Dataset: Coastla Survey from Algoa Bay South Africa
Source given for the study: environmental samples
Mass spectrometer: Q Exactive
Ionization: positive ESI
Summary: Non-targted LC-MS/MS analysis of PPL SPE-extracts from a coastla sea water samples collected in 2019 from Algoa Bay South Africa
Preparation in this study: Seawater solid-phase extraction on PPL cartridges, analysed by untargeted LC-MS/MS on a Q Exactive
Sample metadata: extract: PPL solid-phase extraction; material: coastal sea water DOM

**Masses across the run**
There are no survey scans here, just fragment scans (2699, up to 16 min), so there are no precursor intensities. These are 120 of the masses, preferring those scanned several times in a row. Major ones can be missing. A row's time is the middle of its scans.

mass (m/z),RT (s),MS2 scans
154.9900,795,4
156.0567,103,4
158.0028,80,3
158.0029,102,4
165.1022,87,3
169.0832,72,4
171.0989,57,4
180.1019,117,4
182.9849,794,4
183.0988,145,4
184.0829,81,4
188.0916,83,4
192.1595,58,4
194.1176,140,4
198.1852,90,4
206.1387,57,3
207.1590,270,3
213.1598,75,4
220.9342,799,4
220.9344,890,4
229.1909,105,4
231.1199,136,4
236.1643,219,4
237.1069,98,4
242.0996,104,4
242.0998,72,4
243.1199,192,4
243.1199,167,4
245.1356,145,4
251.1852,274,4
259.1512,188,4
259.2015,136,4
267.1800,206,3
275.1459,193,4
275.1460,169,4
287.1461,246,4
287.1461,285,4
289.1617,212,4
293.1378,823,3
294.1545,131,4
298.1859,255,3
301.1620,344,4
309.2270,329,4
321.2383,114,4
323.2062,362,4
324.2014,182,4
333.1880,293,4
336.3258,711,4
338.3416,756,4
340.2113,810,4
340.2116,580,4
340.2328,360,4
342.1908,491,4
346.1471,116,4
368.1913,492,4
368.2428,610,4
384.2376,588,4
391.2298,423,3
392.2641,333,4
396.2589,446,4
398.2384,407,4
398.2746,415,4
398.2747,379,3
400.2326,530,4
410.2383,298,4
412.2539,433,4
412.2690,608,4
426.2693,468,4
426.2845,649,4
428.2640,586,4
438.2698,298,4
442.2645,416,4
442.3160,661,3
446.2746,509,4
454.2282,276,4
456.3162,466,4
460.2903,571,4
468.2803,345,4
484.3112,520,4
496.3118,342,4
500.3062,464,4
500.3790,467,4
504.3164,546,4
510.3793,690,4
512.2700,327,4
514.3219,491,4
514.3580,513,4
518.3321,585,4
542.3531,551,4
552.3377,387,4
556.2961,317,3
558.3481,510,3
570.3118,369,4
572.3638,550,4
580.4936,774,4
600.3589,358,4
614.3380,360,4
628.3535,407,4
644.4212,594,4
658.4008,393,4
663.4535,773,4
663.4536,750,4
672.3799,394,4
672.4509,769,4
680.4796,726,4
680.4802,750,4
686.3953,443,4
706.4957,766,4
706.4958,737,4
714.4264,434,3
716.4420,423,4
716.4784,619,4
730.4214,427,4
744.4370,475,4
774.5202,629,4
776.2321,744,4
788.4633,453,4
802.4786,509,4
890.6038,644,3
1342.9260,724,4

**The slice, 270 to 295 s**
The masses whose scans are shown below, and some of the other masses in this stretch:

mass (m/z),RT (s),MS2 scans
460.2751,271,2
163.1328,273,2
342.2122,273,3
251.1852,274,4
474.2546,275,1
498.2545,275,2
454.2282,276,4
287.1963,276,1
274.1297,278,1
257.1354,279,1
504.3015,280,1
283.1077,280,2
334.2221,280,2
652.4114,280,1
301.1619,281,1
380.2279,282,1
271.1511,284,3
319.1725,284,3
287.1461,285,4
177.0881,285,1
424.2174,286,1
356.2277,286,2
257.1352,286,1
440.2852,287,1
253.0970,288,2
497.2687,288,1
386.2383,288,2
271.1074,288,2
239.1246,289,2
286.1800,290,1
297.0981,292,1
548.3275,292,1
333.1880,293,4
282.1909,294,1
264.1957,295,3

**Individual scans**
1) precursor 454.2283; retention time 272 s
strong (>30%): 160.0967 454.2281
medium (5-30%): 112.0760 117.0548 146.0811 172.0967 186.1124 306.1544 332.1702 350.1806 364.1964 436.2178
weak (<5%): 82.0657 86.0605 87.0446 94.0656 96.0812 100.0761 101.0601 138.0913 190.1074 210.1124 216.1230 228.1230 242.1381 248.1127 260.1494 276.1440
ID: Ion formula C19H36NO11+; adduct and structure open. Likely class: Carboxylic acids and derivatives.

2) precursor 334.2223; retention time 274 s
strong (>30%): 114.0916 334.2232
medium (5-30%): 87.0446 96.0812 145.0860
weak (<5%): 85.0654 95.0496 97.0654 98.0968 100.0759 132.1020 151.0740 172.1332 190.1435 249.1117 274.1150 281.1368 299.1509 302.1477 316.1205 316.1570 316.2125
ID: Ion formula probably C16H32NO6+.

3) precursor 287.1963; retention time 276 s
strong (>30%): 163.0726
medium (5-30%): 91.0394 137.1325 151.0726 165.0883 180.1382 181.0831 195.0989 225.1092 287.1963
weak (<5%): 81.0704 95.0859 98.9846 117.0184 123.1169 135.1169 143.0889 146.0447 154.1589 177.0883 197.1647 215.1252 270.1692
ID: Low-mass fragments fit 137.1325 C10H17+, 91.0394 C3H7O3+.

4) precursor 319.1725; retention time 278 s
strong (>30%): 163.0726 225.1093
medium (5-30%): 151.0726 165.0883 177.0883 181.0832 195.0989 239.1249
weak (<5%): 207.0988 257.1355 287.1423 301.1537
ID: Ion formula C13H28NaO7+; adduct and structure open. Another ion of the same compound would help confirm this.

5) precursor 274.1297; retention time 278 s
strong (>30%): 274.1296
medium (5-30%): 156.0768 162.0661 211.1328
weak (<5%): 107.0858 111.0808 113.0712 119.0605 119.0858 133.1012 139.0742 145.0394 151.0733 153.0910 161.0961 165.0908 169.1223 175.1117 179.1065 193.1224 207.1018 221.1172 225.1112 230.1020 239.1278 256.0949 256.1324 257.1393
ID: Low-mass fragments fit 169.1223 C10H17O2+, 162.0661 C8H8N3O+, 156.0768 C6H10N3O2+, 145.0394 C8H5N2O+, 113.0712 C5H9N2O+.

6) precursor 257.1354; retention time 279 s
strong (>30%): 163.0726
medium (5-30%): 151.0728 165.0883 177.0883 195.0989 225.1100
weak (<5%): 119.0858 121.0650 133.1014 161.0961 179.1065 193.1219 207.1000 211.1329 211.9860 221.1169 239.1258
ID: Formula C9H16N6O3 ([M+H]+), rings plus double bonds: 5. No structure assigned.

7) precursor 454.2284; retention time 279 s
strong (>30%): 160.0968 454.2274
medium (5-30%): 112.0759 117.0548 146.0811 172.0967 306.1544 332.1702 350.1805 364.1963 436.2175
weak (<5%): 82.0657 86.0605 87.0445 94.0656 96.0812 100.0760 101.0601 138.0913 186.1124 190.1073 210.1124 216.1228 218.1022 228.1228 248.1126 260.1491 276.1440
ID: Ion formula C19H36NO11+; adduct and structure open. Likely class: Carboxylic acids and derivatives.

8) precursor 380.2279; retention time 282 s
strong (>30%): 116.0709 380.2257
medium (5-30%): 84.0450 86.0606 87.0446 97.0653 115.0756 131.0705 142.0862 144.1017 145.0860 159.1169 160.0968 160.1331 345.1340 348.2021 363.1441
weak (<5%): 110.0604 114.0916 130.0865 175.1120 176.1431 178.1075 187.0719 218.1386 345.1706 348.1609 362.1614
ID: Losses from the precursor: CH4O to 348.2021. Low-mass fragments fit 160.0968 C7H14NO3+, 159.1169 C12H15+, 116.0709 C5H10NO2+, 115.0756 C6H11O2+, 97.0653 C6H9O+. Ranked ion formulas (unconfirmed): C17H34NO8+ 0.83.

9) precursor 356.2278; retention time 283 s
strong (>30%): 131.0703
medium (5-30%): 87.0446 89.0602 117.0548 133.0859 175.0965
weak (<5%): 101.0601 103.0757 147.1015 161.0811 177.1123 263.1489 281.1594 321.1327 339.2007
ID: Likely formula C15H30O8 ([M+NH4]+, ion C15H34NO8+). Likely class: Carboxylic acids and derivatives.
Chance of each structure for C15H30O8 [M+NH4]+: COCCOCCOCCOCCOCCOCCC(=O)OC 11%; CCOC(=O)COCCOCCOCCOCCOCCOC 3%; something else 86%

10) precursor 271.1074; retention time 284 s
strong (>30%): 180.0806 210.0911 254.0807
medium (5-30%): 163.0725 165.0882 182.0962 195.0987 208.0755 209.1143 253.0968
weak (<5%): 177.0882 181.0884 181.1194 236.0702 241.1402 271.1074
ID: Losses from the precursor: NH3 to 254.0807. [M+H]+ of C15H14N2O3, probably 10,11-Dihydro-10,11-dihydroxycarbamazepine, NC(=O)N1c2ccccc2C(O)C(O)c2ccccc21.
Chance of each structure for C15H14N2O3 [M+H]+: 10,11-Dihydro-10,11-dihydroxycarbamazepine, NC(=O)N1c2ccccc2C(O)C(O)c2ccccc21 79%; NC(=O)N1C2=CC(O)C(O)C=C2C=Cc2ccccc21 6%; something else 15%

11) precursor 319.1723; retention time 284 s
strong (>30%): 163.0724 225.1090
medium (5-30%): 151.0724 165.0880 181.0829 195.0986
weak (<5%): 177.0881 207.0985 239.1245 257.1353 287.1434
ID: Ion formula C13H28NaO7+; adduct and structure open. Another ion of the same compound would help confirm this.

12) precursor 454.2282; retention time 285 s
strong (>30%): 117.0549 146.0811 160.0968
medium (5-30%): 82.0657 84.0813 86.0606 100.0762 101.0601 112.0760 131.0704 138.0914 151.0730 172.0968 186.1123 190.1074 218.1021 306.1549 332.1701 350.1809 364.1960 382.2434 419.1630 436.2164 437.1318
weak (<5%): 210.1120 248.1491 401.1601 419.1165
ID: Ion formula C19H36NO11+; adduct and structure open. Likely class: Carboxylic acids and derivatives.

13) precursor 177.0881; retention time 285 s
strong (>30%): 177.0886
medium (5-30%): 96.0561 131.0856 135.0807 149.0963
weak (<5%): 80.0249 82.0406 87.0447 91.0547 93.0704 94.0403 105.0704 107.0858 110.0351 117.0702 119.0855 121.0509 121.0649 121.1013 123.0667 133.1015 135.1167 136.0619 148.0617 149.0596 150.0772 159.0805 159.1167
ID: Losses from the precursor: HCN to 150.0772. Low-mass fragments fit 135.0807 C9H11O+, 121.1013 C9H13+, 107.0858 C8H11+, 96.0561 C4H6N3+, 93.0704 C7H9+.

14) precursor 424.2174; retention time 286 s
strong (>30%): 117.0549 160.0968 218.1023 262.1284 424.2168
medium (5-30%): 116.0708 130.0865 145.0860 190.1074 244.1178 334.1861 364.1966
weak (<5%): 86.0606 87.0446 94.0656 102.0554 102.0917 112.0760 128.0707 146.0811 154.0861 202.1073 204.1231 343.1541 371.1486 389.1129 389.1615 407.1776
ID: Ion formula probably C18H34NO10+.

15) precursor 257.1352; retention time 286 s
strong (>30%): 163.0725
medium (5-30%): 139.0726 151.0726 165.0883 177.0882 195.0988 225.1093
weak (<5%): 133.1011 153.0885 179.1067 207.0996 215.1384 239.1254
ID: Unassigned.

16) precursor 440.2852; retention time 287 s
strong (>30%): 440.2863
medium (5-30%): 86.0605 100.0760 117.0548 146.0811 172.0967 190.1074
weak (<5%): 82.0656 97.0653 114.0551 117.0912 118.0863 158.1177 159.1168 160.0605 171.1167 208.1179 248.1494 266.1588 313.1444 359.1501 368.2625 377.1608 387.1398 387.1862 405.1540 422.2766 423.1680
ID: Level 4: C20H42NO9+.

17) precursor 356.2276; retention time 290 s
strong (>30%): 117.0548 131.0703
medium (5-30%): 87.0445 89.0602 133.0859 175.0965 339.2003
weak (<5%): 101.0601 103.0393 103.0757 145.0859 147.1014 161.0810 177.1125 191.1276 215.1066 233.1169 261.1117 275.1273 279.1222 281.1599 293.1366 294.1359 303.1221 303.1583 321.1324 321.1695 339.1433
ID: Likely formula C15H30O8 ([M+NH4]+, ion C15H34NO8+). Likely class: Carboxylic acids and derivatives.
Chance of each structure for C15H30O8 [M+NH4]+: COCCOCCOCCOCCOCCOCCC(=O)OC 11%; CCOC(=O)COCCOCCOCCOCCOCCOC 3%; something else 86%

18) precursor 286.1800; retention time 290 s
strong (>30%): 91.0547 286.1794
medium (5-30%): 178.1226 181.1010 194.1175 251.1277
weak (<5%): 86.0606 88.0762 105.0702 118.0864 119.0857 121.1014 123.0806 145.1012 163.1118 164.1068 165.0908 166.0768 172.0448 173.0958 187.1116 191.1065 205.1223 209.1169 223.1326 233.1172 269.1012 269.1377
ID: Likely formula C18H23NO2 ([M+H]+, ion C18H24NO2+). Likely class: Benzene and substituted derivatives.
Chance of each structure for C18H23NO2 [M+H]+: 2-[benzyl(2-phenylmethoxyethyl)amino]ethanol, OCCN(CCOCc1ccccc1)Cc1ccccc1 18%; something else 82%

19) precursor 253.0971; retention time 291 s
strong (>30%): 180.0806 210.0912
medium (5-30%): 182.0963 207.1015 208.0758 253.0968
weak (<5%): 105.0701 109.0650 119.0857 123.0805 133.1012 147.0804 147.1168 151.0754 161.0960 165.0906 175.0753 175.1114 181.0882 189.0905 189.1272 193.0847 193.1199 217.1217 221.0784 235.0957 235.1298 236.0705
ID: Appears at about the same time as scan 10, and the two masses fit one molecule, C15H14N2O3, as [M+H]+ there and [M+H-H2O]+ here. That would make the ion C15H13N2O2+.
Chance of each structure for C15H12N2O2 [M+H]+: Oxcarbazepine, NC(=O)N1c2ccccc2CC(=O)c2ccccc21 21%; Carbamazepine-10,11-epoxide, NC(=O)N1c2ccccc2C2OC2c2ccccc21 7%; NC(=O)N1C2=CC3OC3C=C2C=Cc2ccccc21 5%; something else 67%

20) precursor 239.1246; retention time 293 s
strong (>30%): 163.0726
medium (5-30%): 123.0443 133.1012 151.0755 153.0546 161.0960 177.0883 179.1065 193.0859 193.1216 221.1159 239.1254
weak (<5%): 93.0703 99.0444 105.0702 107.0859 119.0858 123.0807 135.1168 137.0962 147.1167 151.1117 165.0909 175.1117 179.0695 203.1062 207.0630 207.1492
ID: Ion formula probably C11H20NaO4+. The call may need more than this one scan.

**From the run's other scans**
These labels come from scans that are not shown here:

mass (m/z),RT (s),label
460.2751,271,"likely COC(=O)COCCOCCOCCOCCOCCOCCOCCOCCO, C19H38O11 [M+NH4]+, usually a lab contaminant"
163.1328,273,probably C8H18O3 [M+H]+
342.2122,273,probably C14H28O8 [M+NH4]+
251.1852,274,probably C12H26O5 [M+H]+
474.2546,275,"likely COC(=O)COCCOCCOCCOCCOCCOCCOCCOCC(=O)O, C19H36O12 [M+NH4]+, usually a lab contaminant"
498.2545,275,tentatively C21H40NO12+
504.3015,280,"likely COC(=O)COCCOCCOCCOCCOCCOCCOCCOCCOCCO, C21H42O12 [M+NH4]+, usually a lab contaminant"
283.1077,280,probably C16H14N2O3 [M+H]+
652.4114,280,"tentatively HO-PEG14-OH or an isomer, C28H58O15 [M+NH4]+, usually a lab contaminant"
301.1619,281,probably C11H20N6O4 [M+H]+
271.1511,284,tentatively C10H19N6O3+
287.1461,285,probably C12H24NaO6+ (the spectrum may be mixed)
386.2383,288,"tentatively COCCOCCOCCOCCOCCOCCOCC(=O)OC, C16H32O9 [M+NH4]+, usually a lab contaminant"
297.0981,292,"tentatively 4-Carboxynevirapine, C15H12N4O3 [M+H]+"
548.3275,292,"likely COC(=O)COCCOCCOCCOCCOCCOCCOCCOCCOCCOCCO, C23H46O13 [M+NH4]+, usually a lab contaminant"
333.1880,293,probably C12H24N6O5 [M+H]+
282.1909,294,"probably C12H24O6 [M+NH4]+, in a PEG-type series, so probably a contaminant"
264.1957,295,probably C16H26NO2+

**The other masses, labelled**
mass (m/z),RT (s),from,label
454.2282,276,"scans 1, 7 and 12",C19H36NO11+
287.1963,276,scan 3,unassigned
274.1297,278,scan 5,unassigned
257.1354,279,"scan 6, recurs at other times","probably C9H16N6O3 [M+H]+ (perhaps background, or a peak's tail)"
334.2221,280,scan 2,tentatively C16H32NO6+
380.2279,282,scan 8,unassigned
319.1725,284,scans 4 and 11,probably C13H28NaO7+
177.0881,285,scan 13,unassigned
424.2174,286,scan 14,"tentatively C18H34NO10+, in a PEG-type series, so probably a contaminant"
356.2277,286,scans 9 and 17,"probably C15H30O8 [M+NH4]+, in a PEG-type series, so probably a contaminant"
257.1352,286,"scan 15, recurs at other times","unassigned (perhaps background, or a peak's tail)"
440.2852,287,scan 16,C20H42NO9+
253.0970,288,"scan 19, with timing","probably [M+H-H2O]+ of the molecule that gives 271.1074 (likely 10,11-Dihydro-10,11-dihydroxycarbamazepine)"
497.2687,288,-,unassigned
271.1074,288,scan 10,"likely 10,11-Dihydro-10,11-dihydroxycarbamazepine, C15H14N2O3 [M+H]+"
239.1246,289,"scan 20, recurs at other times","tentatively C11H20NaO4+ (perhaps background, or a peak's tail)"
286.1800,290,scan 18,probably C18H23NO2 [M+H]+

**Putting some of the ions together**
- At 288 s, 2 masses probably come from one molecule, likely 10,11-Dihydro-10,11-dihydroxycarbamazepine (C15H14N2O3): 271.1074 [M+H]+ and 253.0970 [M+H-H2O]+.